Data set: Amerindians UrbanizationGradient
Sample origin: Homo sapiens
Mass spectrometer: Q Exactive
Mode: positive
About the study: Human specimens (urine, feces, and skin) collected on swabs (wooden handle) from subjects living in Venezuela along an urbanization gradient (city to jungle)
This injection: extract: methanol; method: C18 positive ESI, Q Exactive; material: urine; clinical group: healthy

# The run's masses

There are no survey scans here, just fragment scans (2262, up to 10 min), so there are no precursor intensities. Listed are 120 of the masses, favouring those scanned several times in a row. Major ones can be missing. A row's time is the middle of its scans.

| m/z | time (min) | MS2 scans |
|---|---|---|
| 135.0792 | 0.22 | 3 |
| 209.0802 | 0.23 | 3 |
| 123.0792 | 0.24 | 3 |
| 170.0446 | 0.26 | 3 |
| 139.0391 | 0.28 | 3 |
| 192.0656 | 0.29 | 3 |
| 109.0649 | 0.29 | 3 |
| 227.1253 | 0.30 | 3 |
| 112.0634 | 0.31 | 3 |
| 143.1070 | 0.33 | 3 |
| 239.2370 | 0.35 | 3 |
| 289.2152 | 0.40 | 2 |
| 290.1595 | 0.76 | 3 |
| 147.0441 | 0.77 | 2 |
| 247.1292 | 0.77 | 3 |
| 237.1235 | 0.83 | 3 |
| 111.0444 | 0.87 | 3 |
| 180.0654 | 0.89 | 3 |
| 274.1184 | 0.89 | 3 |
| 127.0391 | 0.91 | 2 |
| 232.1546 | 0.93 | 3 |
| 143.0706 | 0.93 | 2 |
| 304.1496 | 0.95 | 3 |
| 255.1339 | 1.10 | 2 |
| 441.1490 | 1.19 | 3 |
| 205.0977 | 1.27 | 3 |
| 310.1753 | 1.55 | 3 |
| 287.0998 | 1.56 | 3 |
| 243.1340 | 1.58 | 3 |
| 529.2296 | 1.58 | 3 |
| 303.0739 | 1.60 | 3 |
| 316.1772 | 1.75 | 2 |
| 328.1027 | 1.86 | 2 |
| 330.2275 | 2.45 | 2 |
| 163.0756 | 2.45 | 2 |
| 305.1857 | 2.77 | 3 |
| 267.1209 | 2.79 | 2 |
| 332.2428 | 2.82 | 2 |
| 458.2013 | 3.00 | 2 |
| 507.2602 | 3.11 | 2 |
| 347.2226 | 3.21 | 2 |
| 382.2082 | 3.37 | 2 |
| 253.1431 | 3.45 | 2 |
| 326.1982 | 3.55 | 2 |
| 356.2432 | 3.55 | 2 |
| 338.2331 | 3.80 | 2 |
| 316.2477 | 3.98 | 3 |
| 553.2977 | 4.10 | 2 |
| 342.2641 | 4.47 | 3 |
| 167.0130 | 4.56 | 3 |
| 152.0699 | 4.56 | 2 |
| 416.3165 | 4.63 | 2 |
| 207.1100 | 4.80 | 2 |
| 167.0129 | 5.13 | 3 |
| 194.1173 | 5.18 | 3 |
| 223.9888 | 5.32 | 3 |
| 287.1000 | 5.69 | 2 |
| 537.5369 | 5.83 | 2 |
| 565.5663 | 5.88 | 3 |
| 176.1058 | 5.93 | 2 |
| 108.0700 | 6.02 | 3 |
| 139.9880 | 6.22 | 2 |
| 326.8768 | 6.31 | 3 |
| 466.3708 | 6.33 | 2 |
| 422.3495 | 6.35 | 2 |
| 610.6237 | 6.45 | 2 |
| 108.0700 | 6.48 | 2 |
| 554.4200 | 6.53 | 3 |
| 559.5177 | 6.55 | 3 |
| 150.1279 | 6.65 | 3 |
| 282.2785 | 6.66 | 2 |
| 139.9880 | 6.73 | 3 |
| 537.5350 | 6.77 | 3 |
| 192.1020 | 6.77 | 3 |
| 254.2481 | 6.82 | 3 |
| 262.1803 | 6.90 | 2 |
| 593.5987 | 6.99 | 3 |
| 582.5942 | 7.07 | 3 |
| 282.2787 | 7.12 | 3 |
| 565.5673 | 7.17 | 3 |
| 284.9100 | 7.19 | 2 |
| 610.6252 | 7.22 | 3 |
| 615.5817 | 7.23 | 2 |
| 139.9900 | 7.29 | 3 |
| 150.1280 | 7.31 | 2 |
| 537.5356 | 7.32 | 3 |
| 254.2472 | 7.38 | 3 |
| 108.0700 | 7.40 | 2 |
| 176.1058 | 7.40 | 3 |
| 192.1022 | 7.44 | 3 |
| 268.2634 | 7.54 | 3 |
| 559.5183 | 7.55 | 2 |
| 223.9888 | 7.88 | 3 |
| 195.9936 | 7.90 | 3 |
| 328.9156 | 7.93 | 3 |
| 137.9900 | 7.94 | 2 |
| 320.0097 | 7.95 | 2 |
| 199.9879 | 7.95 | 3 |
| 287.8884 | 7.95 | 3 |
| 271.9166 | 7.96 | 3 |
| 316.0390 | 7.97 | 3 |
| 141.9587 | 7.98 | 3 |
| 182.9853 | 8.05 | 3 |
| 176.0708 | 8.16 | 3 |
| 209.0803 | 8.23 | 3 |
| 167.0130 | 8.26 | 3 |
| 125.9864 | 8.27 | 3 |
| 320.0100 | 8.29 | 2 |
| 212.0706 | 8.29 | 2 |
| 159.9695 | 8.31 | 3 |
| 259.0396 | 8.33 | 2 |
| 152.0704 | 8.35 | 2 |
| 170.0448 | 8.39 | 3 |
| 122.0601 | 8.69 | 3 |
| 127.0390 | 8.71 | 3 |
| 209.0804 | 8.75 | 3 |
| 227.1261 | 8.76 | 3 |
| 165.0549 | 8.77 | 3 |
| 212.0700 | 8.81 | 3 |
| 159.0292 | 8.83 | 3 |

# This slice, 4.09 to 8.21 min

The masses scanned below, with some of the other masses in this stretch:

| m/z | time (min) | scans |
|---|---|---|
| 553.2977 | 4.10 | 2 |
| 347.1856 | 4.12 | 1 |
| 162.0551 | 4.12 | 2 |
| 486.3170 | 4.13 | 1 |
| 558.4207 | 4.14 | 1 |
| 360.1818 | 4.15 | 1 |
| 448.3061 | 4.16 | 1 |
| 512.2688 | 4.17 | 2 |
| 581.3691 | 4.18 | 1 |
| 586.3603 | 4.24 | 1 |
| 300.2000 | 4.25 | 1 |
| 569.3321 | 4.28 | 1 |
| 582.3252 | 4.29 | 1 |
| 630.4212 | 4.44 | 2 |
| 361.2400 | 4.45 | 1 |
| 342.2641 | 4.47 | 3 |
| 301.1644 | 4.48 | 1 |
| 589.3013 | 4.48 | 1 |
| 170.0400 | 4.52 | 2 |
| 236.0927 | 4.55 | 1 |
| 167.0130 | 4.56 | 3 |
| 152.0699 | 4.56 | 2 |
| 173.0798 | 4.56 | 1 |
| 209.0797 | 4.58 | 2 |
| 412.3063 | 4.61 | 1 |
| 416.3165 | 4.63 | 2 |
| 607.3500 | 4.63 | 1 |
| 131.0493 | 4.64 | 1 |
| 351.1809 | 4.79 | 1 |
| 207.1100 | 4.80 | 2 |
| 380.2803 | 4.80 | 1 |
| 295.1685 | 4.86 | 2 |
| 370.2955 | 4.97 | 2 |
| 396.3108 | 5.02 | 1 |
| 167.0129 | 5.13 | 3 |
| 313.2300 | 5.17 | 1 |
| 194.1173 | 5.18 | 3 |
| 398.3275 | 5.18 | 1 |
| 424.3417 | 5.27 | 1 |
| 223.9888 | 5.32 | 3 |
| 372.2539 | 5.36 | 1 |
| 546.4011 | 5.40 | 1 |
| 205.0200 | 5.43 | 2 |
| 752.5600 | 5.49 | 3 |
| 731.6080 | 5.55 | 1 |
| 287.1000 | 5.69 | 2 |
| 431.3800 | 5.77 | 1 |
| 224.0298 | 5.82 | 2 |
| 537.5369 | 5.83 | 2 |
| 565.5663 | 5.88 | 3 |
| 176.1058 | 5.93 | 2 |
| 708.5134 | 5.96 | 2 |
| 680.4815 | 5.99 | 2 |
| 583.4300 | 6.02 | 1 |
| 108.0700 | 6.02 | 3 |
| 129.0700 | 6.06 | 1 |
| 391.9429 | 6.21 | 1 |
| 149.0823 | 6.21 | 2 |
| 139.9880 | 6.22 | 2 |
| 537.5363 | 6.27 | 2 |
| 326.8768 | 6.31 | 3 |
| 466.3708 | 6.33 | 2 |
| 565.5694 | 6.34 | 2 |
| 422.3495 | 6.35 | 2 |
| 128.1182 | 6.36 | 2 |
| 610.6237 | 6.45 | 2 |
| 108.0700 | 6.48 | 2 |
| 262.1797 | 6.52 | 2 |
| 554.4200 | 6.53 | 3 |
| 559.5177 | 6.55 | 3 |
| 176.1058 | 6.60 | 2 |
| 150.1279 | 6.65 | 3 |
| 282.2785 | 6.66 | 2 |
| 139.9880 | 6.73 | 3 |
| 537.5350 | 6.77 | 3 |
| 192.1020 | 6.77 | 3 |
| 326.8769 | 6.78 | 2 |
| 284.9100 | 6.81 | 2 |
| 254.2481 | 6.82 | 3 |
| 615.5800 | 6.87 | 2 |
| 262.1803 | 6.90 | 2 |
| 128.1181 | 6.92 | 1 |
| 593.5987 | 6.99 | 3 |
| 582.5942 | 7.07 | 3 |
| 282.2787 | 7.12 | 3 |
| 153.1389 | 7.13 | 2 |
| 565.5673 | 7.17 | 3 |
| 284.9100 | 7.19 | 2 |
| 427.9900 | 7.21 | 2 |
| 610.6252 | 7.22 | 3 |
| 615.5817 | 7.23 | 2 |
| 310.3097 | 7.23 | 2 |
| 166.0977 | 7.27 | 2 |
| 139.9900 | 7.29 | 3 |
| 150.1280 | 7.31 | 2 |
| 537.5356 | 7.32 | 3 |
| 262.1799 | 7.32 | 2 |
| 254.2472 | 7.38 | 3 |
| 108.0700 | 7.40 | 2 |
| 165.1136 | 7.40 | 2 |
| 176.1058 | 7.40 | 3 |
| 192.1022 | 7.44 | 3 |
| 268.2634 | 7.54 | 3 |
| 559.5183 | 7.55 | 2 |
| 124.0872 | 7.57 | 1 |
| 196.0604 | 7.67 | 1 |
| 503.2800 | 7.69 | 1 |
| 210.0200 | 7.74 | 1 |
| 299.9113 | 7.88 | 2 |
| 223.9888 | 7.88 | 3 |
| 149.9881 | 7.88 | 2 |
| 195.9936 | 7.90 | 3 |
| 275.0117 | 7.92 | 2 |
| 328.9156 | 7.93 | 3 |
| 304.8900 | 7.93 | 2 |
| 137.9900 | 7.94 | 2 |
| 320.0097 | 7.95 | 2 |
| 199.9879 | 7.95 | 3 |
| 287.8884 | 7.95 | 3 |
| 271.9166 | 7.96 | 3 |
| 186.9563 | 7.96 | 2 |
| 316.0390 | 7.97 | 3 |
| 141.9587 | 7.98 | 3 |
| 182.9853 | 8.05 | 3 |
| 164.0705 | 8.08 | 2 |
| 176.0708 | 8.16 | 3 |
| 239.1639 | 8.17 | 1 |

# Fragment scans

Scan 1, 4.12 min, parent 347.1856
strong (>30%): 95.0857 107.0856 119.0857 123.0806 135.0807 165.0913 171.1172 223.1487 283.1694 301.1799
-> Composition C20H27O5+; not identified further.
Annotated peaks:
- 301.1799 = C19H25O3+
- 283.1694 = C19H23O2+
- 223.1487 = C17H19+
- 171.1172 = C13H15+
- 165.0913 = C10H13O2+
- 135.0807 = C9H11O+
- 123.0806 = C8H11O+
- 119.0857 = C9H11+
- 107.0856 = C8H11+
- 95.0857 = C7H11+

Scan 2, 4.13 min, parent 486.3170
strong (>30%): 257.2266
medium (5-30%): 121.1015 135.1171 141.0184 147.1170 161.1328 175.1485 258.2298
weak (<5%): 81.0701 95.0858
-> By mass alone: 161.1328 C12H17+, 147.1170 C11H15+, 135.1171 C10H15+, 121.1015 C9H13+. Formula candidates: C24H44N3O7+ 0.12. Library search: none.

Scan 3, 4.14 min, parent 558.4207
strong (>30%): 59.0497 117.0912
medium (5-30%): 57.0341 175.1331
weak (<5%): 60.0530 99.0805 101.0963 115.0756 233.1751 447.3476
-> PPG (9), CC(O)COC(C)COC(C)COC(C)COC(C)COC(C)COC(C)COC(C)COC(C)CO; C27H56O10, [M+NH4]+. No standard was run. Class: Organooxygen compounds.
Annotated peaks:
- 233.1751 = C12H25O4+
- 175.1331 = C9H19O3+
- 117.0912 = C6H13O2+
- 59.0497 = C3H7O+
- 57.0341 = C3H5O+
Chance of each structure for C27H56O10 [M+NH4]+:
- PPG (9), CC(O)COC(C)COC(C)COC(C)COC(C)COC(C)COC(C)COC(C)COC(C)CO: 0.97
- other: 0.03

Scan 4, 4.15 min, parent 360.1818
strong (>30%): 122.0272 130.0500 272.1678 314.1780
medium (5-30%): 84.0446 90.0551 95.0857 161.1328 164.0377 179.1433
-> Ion C17H30NO5S+, likely [M+H]+ of C17H29NO5S; structure open. Class: Carboxylic acids and derivatives.
Annotated peaks:
- 314.1780 = C16H28NO3S+
- 272.1678 = C14H26NO2S+
- 179.1433 = C12H19O+
- 164.0377 = C5H10NO3S+
- 161.1328 = C12H17+
- 130.0500 = C5H8NO3+
- 122.0272 = C3H8NO2S+
- 95.0857 = C7H11+
- 90.0551 = C3H8NO2+
- 84.0446 = C4H6NO+

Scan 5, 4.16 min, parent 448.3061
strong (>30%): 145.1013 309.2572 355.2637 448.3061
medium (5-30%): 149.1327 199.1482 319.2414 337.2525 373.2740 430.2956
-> Composition C26H42NO5+; not identified further. Class: Steroids and steroid derivatives.
Annotated peaks:
- 448.3061 = C26H42NO5+ (precursor)
- 430.2956 = C26H40NO4+
- 373.2740 = C24H37O3+
- 355.2637 = C24H35O2+
- 337.2525 = C24H33O+
- 319.2414 = C24H31+
- 309.2572 = C23H33+
- 199.1482 = C15H19+
- 149.1327 = C11H17+
- 145.1013 = C11H13+

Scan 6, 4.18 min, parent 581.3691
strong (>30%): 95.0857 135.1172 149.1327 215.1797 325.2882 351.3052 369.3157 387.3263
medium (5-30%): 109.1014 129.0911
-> Composition C32H53O9+; not identified further. This ion alone may not settle the call.
Annotated peaks:
- 387.3263 = C26H43O2+
- 369.3157 = C26H41O+
- 351.3052 = C26H39+
- 325.2882 = C24H37+
- 215.1797 = C16H23+
- 149.1327 = C11H17+
- 135.1172 = C10H15+
- 129.0911 = C7H13O2+
- 109.1014 = C8H13+
- 95.0857 = C7H11+

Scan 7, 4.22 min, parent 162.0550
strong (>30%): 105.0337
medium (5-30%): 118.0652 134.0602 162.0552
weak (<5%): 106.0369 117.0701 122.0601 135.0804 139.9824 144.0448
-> Composition C9H8NO2+; not identified further.
Annotated peaks:
- 162.0552 = C9H8NO2+ (precursor)
- 134.0602 = C8H8NO+
- 118.0652 = C8H8N+
- 105.0337 = C7H5O+

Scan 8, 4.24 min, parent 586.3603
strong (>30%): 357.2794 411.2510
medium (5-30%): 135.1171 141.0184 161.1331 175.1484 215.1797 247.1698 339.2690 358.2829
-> Ion C30H52NO10+, likely [M+NH4]+ of C30H48O10; structure open. Class: Steroids and steroid derivatives.
Annotated peaks:
- 357.2794 = C24H37O2+
- 247.1698 = C16H23O2+
- 215.1797 = C16H23+
- 175.1484 = C13H19+
- 161.1331 = C12H17+
- 141.0184 = C6H5O4+
- 135.1171 = C10H15+
Chance of each structure for C30H48O10 [M+NH4]+:
- CC(CCC(=O)O)C1CCC2C3C(O)CC4CC(OC5OC(C(=O)O)C(O)C(O)C5O)CCC4(C)C3CCC12C: 0.14
- chenodeoxycholoyl-24-O-(beta-glucuronate), CC(CCC(=O)OC1OC(C(=O)O)C(O)C(O)C1O)C1CCC2C3C(O)CC4CC(O)CCC4(C)C3CCC12C: 0.11
- hyodeoxycholate 6-O-(beta-glucuronate), CC(CCC(=O)O)C1CCC2C3CC(OC4OC(C(=O)O)C(O)C(O)C4O)C4CC(O)CCC4(C)C3CCC12C: 0.06
- deoxycholic acid 3-glucuronide, CC(CCC(=O)O)C1CCC2C3CCC4CC(OC5OC(C(=O)O)C(O)C(O)C5O)CCC4(C)C3CC(O)C12C: 0.05
- other: 0.64

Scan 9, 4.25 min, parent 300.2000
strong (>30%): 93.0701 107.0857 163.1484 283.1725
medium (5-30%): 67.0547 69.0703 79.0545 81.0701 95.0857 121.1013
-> Composition C16H30NO2S+; not identified further.
Annotated peaks:
- 283.1725 = C16H27O2S+
- 163.1484 = C12H19+
- 121.1013 = C9H13+
- 107.0857 = C8H11+
- 95.0857 = C7H11+
- 93.0701 = C7H9+
- 81.0701 = C6H9+
- 79.0545 = C6H7+
- 69.0703 = C5H9+
- 67.0547 = C5H7+

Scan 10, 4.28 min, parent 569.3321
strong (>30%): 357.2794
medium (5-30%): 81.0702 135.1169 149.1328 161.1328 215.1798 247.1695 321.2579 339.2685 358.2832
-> Elutes with scan 8, and together they fit one molecule, C30H48O10, as [M+NH4]+ there and [M+H]+ here. [M+H]+ of C30H48O10; probably CC(CCC(=O)O)C1CCC2C3C(O)CC4CC(OC5OC(C(=O)O)C(O)C(O)C5O)CCC4(C)C3CCC12C or a near isomer. Class: Steroids and steroid derivatives.
Annotated peaks:
- 357.2794 = C24H37O2+
- 339.2685 = C24H35O+
- 247.1695 = C16H23O2+
- 215.1798 = C16H23+
- 161.1328 = C12H17+
- 149.1328 = C11H17+
- 135.1169 = C10H15+
- 81.0702 = C6H9+

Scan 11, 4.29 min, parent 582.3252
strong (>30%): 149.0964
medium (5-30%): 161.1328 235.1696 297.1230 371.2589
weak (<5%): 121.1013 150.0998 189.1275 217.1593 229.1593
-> Best ion formula, uncertain: C28H49NNaO10+. This ion alone may not settle the call.
Annotated peaks:
- 235.1696 = C15H23O2+
- 161.1328 = C12H17+
- 149.0964 = C10H13O+

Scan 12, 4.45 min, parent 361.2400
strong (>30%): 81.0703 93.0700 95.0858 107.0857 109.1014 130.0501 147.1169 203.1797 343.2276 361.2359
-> Composition C22H33O4+; not identified further.
Annotated peaks:
- 361.2359 = C22H33O4+ (precursor)
- 343.2276 = C22H31O3+
- 203.1797 = C15H23+
- 147.1169 = C11H15+
- 109.1014 = C8H13+
- 107.0857 = C8H11+
- 95.0858 = C7H11+
- 93.0700 = C7H9+
- 81.0703 = C6H9+

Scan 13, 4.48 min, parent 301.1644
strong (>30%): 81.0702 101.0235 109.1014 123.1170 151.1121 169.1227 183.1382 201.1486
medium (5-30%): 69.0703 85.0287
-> Best ion formula, uncertain: C15H25O6+.
Annotated peaks:
- 201.1486 = C11H21O3+
- 183.1382 = C11H19O2+
- 169.1227 = C10H17O2+
- 151.1121 = C10H15O+
- 123.1170 = C9H15+
- 109.1014 = C8H13+
- 101.0235 = C4H5O3+
- 85.0287 = C4H5O2+
- 81.0702 = C6H9+
- 69.0703 = C5H9+

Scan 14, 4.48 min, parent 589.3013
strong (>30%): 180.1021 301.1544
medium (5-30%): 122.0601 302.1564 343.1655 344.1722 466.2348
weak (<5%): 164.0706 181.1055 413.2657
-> Ion C33H41N4O6+, likely [M+H]+ of C33H40N4O6; structure open. Class: Tetrapyrroles and derivatives.
Annotated peaks:
- 466.2348 = C26H32N3O5+
- 343.1655 = C19H23N2O4+
- 301.1544 = C17H21N2O3+
- 180.1021 = C10H14NO2+
- 164.0706 = C9H10NO2+
- 122.0601 = C7H8NO+
Chance of each structure for C33H40N4O6 [M+H]+:
- C=CC1=C(C)C(Cc2[nH]c(Cc3[nH]c(CC4NC(=O)C(C)=C4C=C)c(C)c3CCC(=O)O)c(CCC(=O)O)c2C)NC1=O: 0.23
- CCC1=C(C)C(=O)NC1=Cc1[nH]c(Cc2[nH]c(C=C3NC(=O)C(C)=C3CC)c(C)c2CCC(=O)O)c(CCC(=O)O)c1C: 0.03
- C=CC1=C(C)C(Cc2[nH]c(Cc3[nH]c(CC4NC(=O)C(C=C)=C4C)c(C)c3CCC(=O)O)c(CCC(=O)O)c2C)NC1=O (in silico): 0.03
- other: 0.71

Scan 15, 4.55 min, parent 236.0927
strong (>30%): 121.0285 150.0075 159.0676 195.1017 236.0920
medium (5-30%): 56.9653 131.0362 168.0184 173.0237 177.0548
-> Composition C12H14NO4+; not identified further. A better scan would help confirm this.
Annotated peaks:
- 236.0920 = C12H14NO4+ (precursor)
- 177.0548 = C10H9O3+
- 159.0676 = C10H9NO+•
- 131.0362 = C8H5NO+•
- 121.0285 = C7H5O2+

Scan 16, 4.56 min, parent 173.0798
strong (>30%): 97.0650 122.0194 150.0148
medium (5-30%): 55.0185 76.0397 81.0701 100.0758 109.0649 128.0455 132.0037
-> Mass differences fit CH2O2 + H2O to 109.0649. By mass alone: 109.0649 C7H9O+, 100.0758 C5H10NO+, 97.0650 C6H9O+, 81.0701 C6H9+, 55.0185 C3H3O+. No confident formula. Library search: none.

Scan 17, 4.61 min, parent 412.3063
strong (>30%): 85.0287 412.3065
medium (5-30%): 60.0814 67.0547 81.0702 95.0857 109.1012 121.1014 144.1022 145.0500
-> CAR 16:2;O, C23H41NO5, [M+H]+; acylcarnitine by its class-specific fragments.
Annotated peaks:
- 412.3065 = C23H42NO5+ (precursor)
- 145.0500 = C6H9O4+
- 144.1022 = C7H14NO2+
- 121.1014 = C9H13+
- 109.1012 = C8H13+
- 95.0857 = C7H11+
- 85.0287 = C4H5O2+
- 81.0702 = C6H9+
- 67.0547 = C5H7+
- 60.0814 = C3H10N+

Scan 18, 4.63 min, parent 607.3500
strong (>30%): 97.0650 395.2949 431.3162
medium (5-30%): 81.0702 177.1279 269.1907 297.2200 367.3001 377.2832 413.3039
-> Ion C33H51O10+, likely [M+H]+ of C33H50O10; structure open. Class: Steroids and steroid derivatives.
Annotated peaks:
- 431.3162 = C27H43O4+
- 413.3039 = C27H41O3+
- 395.2949 = C27H39O2+
- 377.2832 = C27H37O+
- 367.3001 = C26H39O+
- 269.1907 = C19H25O+
- 177.1279 = C12H17O+
- 97.0650 = C6H9O+
- 81.0702 = C6H9+

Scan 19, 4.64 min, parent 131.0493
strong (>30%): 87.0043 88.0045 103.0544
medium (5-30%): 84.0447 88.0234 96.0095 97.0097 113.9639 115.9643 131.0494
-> Composition C9H7O+; not identified further. Possibly formed in the source. Some main peaks are unassigned, so the spectrum may be mixed.

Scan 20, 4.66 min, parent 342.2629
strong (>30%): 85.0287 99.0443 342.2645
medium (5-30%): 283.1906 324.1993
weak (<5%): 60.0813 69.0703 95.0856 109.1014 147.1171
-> Composition C19H36NO4+; not identified further. Class: Fatty Acyls.
Annotated peaks:
- 342.2645 = C19H36NO4+ (precursor)
- 283.1906 = C16H27O4+
- 99.0443 = C5H7O2+
- 95.0856 = C7H11+
- 85.0287 = C4H5O2+
- 69.0703 = C5H9+
- 60.0813 = C3H10N+

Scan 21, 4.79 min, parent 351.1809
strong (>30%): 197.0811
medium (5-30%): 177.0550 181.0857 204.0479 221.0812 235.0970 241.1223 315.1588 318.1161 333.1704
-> Ion C19H27O6+, likely [M+H]+ of C19H26O6; structure open.
Annotated peaks:
- 333.1704 = C19H25O5+
- 315.1588 = C19H23O4+
- 241.1223 = C16H17O2+
- 235.0970 = C13H15O4+
- 221.0812 = C12H13O4+
- 197.0811 = C10H13O4+
- 181.0857 = C10H13O3+
- 177.0550 = C10H9O3+

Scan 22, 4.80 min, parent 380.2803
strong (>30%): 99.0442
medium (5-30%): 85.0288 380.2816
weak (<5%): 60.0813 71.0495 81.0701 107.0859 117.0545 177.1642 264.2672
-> Best ion formula, uncertain: C22H38NO4+.
Annotated peaks:
- 380.2816 = C22H38NO4+ (precursor)
- 99.0442 = C5H7O2+
- 85.0288 = C4H5O2+

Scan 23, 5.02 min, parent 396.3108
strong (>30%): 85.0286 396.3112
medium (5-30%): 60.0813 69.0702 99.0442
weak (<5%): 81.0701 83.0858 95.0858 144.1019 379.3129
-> Lipid: CAR 16:2 (C23H41NO4, [M+H]+). The chain is known only by its carbons and double bonds.
Annotated peaks:
- 396.3112 = C23H42NO4+ (precursor)
- 99.0442 = C5H7O2+
- 95.0858 = C7H11+
- 85.0286 = C4H5O2+
- 83.0858 = C6H11+
- 69.0702 = C5H9+
- 60.0813 = C3H10N+

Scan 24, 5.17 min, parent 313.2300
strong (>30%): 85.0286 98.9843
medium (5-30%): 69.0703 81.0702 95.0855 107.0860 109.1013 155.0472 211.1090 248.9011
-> By mass alone: 109.1013 C8H13+, 107.0860 C8H11+, 95.0855 C7H11+, 85.0286 C4H5O2+, 81.0702 C6H9+, 69.0703 C5H9+. No confident formula. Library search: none.

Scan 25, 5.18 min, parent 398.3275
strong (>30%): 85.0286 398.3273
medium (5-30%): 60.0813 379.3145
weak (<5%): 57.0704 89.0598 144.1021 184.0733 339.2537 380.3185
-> Lipid: CAR 16:1 (C23H43NO4, [M+H]+).
Annotated peaks:
- 398.3273 = C23H44NO4+ (precursor)
- 85.0286 = C4H5O2+
- 60.0813 = C3H10N+

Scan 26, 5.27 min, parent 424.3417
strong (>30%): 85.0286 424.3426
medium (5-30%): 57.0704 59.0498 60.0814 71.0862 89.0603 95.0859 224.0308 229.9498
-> Composition C25H46NO4+; not identified further. Class: Fatty Acyls.
Annotated peaks:
- 424.3426 = C25H46NO4+ (precursor)
- 95.0859 = C7H11+
- 85.0286 = C4H5O2+
- 71.0862 = C5H11+
- 60.0814 = C3H10N+
- 59.0498 = C3H7O+
- 57.0704 = C4H9+

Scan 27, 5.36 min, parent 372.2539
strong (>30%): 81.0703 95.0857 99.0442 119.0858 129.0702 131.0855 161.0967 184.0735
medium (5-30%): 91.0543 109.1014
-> Level 4: C23H33NO3 | [M+H]+.
Annotated peaks:
- 161.0967 = C11H13O+
- 131.0855 = C10H11+
- 129.0702 = C10H9+
- 119.0858 = C9H11+
- 109.1014 = C8H13+
- 99.0442 = C5H7O2+
- 95.0857 = C7H11+
- 91.0543 = C7H7+
- 81.0703 = C6H9+

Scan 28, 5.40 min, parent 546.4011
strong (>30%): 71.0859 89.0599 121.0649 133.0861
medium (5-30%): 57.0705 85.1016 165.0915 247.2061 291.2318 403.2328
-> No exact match. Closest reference: Nonoxynol-9, CCCCCCCCCc1ccc(OCCOCCOCCOCCOCCOCCOCCOCCOCCO)cc1 ([M+NH4]+ 634.4525), shifted by -88.0524 (-C4H8O2). Formula C29H52O8, [M+NH4]+. Treat the relationship as a lead only.
Annotated peaks:
- 403.2328 = C20H35O8+
- 291.2318 = C19H31O2+
- 247.2061 = C17H27O+
- 165.0915 = C10H13O2+
- 121.0649 = C8H9O+
- 85.1016 = C6H13+
- 71.0859 = C5H11+
- 57.0705 = C4H9+

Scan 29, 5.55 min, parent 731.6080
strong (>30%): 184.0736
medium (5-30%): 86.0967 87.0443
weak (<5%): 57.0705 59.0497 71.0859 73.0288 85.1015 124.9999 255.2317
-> sphingomyelin; SM 36:1;O2; C41H83N2O6P; [M+H]+.
Annotated peaks:
- 184.0736 = C5H15NO4P+
- 124.9999 = C2H6O4P+
- 87.0443 = C4H7O2+
- 86.0967 = C5H12N+

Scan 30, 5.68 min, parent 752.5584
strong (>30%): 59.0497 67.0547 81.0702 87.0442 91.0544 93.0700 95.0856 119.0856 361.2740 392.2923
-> Tentative: PE O-38:5 (C43H78NO7P, [M+H]+). (ether phosphatidylethanolamine).
Annotated peaks:
- 392.2923 = C20H43NO4P+
- 361.2740 = C23H37O3+
- 119.0856 = C9H11+
- 95.0856 = C7H11+
- 93.0700 = C7H9+
- 91.0544 = C7H7+

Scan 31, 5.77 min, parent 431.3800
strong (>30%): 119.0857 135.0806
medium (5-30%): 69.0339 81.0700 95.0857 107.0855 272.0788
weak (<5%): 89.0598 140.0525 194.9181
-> By mass alone: 135.0806 C9H11O+, 119.0857 C9H11+, 107.0855 C8H11+, 95.0857 C7H11+, 81.0700 C6H9+, 69.0339 C4H5O+. No confident formula. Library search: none.

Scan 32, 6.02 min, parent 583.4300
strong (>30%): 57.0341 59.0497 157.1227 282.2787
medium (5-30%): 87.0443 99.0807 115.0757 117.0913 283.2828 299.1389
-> By mass alone: 157.1227 C9H17O2+, 117.0913 C6H13O2+, 115.0757 C6H11O2+, 99.0807 C6H11O+, 87.0443 C4H7O2+, 59.0497 C3H7O+, 57.0341 C3H5O+. No confident formula. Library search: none.

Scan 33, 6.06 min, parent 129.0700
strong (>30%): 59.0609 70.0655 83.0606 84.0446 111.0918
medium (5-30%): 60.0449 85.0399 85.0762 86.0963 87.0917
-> No confident formula. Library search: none.

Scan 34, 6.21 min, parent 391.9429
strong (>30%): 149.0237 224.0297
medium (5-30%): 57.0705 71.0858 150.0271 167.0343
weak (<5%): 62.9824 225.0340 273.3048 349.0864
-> By mass alone: 71.0858 C5H11+, 57.0705 C4H9+. No confident formula. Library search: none.

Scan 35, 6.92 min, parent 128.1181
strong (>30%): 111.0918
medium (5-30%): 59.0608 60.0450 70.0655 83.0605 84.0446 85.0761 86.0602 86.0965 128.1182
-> Composition C6H14N3+; not identified further.
Annotated peaks:
- 128.1182 = C6H14N3+ (precursor)
- 111.0918 = C6H11N2+
- 86.0965 = C5H12N+
- 85.0761 = C4H9N2+
- 83.0605 = C4H7N2+
- 70.0655 = C4H8N+
- 59.0608 = C2H7N2+
Chance of each structure for C6H13N3 [M+H]+:
- 2-(2-methyl-4,5-dihydroimidazol-1-yl)ethanamine, CC1=NCCN1CCN: 0.10
- other: 0.90

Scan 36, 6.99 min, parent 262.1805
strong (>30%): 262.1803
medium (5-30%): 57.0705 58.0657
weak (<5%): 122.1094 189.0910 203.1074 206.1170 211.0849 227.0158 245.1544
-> Composition C16H24NO2+; not identified further.
Annotated peaks:
- 262.1803 = C16H24NO2+ (precursor)
- 245.1544 = C16H21O2+
- 206.1170 = C12H16NO2+
- 203.1074 = C13H15O2+
- 189.0910 = C12H13O2+
- 58.0657 = C3H8N+
- 57.0705 = C4H9+

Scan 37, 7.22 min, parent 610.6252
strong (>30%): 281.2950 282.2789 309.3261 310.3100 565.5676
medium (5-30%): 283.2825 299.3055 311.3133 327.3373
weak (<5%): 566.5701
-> Composition C38H80N3O2+; not identified further. This ion alone may not settle the call.
Annotated peaks:
- 565.5676 = C36H73N2O2+
- 327.3373 = C20H43N2O+
- 310.3100 = C20H40NO+
- 309.3261 = C20H41N2+
- 299.3055 = C18H39N2O+
- 282.2789 = C18H36NO+
- 281.2950 = C18H37N2+

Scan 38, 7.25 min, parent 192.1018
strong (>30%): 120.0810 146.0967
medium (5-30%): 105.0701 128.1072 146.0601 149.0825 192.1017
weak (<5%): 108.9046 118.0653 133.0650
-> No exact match. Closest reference: 2-Hydroxy-N-phenylpropanamide, CC(O)C(=O)Nc1ccccc1 ([M+H]+ 166.0863), shifted by +26.0157 (+C2H2). That gives C11H13NO2 ([M+H]+). Treat the relationship as a lead only.
Annotated peaks:
- 192.1017 = C11H14NO2+ (precursor)
- 146.0967 = C10H12N+
- 146.0601 = C9H8NO+
- 120.0810 = C8H10N+
- 118.0653 = C8H8N+
- 105.0701 = C8H9+

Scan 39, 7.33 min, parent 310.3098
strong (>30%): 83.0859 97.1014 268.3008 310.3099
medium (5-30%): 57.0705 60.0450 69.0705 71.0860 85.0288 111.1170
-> Composition C20H40NO+; not identified further. Possibly formed in the source.
Annotated peaks:
- 310.3099 = C20H40NO+ (precursor)
- 268.3008 = C18H38N+
- 111.1170 = C8H15+
- 97.1014 = C7H13+
- 83.0859 = C6H11+
- 71.0860 = C5H11+
- 69.0705 = C5H9+
- 60.0450 = C2H6NO+
- 57.0705 = C4H9+

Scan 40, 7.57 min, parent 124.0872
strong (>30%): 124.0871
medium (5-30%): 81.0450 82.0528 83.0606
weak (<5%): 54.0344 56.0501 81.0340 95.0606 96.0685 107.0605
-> Composition C6H10N3+; not identified further.
Annotated peaks:
- 124.0871 = C6H10N3+ (precursor)
- 107.0605 = C6H7N2+
- 95.0606 = C5H7N2+
- 83.0606 = C4H7N2+
- 81.0450 = C4H5N2+
- 56.0501 = C3H6N+
- 54.0344 = C3H4N+

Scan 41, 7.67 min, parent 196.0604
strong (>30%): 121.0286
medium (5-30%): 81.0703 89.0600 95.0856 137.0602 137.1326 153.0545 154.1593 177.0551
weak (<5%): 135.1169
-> Composition C9H10NO4+; not identified further.
Annotated peaks:
- 153.0545 = C8H9O3+
- 137.0602 = C8H9O2+
- 121.0286 = C7H5O2+
- 81.0703 = C6H9+

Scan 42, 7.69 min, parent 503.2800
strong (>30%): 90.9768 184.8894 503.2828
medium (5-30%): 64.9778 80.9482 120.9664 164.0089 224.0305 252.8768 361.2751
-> No confident formula. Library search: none.

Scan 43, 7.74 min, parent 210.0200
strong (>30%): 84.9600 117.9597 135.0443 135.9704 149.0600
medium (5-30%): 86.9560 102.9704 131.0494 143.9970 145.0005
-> Likely inorganic or metal-containing ion.

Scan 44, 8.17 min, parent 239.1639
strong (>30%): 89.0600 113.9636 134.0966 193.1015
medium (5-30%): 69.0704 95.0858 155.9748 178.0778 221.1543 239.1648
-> Composition C14H23O3+; not identified further.
Annotated peaks:
- 239.1648 = C14H23O3+ (precursor)
- 221.1543 = C14H21O2+
- 95.0858 = C7H11+
- 69.0704 = C5H9+

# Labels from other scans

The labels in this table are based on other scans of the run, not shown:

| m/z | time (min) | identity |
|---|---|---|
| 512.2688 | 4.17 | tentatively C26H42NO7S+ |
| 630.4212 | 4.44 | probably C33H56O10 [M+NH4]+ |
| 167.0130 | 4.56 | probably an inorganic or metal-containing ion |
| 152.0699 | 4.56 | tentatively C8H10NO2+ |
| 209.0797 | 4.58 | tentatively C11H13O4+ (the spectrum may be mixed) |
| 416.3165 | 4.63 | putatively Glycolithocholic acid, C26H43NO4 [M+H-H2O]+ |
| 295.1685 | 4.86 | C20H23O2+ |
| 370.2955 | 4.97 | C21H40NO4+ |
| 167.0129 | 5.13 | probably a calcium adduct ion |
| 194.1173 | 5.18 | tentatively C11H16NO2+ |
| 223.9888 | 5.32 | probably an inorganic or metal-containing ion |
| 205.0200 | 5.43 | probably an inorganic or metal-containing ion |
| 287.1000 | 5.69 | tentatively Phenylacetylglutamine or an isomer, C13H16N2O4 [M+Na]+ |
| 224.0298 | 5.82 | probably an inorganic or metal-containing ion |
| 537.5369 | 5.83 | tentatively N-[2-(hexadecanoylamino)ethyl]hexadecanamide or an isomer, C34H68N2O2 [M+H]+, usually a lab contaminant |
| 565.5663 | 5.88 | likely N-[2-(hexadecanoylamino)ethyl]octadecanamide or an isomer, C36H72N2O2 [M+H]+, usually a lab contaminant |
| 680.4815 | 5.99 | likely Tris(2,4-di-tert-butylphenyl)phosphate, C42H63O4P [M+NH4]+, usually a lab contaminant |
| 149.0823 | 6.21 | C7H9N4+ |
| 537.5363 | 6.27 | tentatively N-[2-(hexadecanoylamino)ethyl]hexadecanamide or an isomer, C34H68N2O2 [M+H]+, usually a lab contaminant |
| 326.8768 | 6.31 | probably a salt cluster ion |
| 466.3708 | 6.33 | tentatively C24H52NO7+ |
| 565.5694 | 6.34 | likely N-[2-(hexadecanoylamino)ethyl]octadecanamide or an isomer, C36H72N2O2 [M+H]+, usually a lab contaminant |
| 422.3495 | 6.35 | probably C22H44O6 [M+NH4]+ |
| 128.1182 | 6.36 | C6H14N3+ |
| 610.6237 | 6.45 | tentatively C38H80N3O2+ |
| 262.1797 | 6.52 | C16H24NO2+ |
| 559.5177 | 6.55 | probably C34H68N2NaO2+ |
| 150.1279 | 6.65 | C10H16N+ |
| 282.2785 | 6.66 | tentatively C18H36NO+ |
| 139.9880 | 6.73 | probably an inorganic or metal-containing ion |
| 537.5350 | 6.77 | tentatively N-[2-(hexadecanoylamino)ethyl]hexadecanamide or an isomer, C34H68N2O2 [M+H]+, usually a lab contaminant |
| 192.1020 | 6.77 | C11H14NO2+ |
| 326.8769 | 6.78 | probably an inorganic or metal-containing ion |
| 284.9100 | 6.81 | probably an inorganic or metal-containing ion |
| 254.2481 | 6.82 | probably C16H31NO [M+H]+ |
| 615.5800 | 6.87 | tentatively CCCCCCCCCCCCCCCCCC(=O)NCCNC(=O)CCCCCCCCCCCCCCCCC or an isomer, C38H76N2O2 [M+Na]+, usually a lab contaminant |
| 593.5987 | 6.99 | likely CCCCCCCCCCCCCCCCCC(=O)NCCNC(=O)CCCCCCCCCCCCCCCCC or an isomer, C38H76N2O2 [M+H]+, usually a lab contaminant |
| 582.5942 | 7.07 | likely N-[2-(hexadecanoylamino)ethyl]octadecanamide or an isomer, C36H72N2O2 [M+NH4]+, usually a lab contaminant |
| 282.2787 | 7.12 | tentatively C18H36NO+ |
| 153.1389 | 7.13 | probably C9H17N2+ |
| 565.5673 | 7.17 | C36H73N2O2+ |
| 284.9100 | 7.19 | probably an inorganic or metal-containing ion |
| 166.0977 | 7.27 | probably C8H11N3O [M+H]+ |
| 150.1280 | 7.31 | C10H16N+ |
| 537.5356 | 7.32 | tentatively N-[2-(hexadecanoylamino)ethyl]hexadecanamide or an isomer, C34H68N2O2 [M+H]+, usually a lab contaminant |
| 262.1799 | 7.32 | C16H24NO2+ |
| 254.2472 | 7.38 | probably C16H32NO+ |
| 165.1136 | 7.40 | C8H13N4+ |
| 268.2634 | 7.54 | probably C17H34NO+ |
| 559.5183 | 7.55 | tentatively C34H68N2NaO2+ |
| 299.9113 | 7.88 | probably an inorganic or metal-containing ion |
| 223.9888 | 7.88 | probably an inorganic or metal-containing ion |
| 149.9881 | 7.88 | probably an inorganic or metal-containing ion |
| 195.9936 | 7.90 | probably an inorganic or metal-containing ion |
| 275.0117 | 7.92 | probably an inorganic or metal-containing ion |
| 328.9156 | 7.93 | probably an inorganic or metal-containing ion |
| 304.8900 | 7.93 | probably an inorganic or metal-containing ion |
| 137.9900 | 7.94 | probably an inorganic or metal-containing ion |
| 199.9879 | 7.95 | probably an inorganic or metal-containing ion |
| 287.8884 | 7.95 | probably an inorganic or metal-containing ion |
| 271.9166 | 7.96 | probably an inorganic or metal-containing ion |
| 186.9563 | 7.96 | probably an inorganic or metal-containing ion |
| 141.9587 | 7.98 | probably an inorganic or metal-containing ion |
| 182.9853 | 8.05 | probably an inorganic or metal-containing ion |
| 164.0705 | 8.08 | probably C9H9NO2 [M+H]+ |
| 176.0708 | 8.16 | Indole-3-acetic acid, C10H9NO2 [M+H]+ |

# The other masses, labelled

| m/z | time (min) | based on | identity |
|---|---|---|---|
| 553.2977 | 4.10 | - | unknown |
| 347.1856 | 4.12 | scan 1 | C20H27O5+ |
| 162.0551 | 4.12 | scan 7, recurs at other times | C9H8NO2+ (perhaps background, or a peak's tail) |
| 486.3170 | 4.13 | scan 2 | unknown |
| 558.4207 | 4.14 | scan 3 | PPG (9), C27H56O10 [M+NH4]+, usually a lab contaminant |
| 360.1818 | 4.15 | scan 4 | probably C17H29NO5S [M+H]+ |
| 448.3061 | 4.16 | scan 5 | C26H42NO5+ |
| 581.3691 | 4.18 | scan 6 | probably C32H53O9+ |
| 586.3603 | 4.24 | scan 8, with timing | probably [M+NH4]+ of the molecule that gives 569.3321 (C30H48O10) |
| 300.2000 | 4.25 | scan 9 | C16H30NO2S+ |
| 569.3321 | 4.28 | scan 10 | likely CC(CCC(=O)O)C1CCC2C3C(O)CC4CC(OC5OC(C(=O)O)C(O)C(O)C5O)CCC4(C)C3CCC12C or an isomer, C30H48O10 [M+H]+ |
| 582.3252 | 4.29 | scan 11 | tentatively C28H49NNaO10+ |
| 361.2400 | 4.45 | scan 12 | C22H33O4+ |
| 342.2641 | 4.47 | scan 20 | C19H36NO4+ |
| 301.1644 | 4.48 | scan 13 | tentatively C15H25O6+ |
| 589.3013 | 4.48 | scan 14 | probably C33H40N4O6 [M+H]+ |
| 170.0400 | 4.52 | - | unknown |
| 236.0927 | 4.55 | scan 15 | probably C12H14NO4+ |
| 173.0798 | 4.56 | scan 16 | unknown |
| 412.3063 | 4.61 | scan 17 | CAR 16:2;O, C23H41NO5 [M+H]+ |
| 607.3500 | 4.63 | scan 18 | probably C33H50O10 [M+H]+ |
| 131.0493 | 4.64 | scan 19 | probably C9H7O+ (the spectrum may be mixed) |
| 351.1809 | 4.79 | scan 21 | probably C19H26O6 [M+H]+ |
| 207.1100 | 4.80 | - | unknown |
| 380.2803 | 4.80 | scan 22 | tentatively C22H38NO4+ |
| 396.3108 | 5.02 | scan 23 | CAR 16:2, C23H41NO4 [M+H]+ |
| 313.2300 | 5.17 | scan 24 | unknown |
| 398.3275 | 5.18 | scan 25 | CAR 16:1, C23H43NO4 [M+H]+ |
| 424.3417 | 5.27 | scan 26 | C25H46NO4+ |
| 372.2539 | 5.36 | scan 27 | probably C23H33NO3 [M+H]+ |
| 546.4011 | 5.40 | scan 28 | probably C29H52O8 [M+NH4]+ |
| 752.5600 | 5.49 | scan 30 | tentatively PE O-38:5 or an isomer, C43H78NO7P [M+H]+ |
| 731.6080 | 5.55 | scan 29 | SM 36:1;O2, C41H83N2O6P [M+H]+ |
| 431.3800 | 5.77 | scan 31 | unknown |
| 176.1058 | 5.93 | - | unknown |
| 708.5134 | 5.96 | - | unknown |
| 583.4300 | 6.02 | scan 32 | unknown |
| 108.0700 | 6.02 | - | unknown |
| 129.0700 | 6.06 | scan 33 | unknown |
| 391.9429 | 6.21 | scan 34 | unknown |
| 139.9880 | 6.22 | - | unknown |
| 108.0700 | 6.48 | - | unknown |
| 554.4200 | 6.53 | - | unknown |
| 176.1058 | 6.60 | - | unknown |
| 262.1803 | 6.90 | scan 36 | C16H24NO2+ |
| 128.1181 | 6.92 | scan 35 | C6H14N3+ |
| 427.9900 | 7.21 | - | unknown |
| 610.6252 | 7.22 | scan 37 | probably C38H80N3O2+ |
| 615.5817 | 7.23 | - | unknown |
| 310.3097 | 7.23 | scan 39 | C20H40NO+ |
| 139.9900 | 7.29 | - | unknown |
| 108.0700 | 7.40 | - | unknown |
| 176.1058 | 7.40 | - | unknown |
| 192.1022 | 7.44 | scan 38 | probably C11H13NO2 [M+H]+ |
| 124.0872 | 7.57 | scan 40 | C6H10N3+ |
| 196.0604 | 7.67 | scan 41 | C9H10NO4+ |
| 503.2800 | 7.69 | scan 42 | unknown |
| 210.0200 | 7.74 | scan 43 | probably an inorganic or metal-containing ion |
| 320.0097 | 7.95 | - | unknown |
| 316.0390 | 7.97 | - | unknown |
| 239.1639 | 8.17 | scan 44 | C14H23O3+ |

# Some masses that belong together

- At 4.28 min, 2 masses probably come from one molecule, likely CC(CCC(=O)O)C1CCC2C3C(O)CC4CC(OC5OC(C(=O)O)C(O)C(O)C5O)CCC4(C)C3CCC12C or an isomer (C30H48O10): 569.3321 [M+H]+ and 586.3603 [M+NH4]+.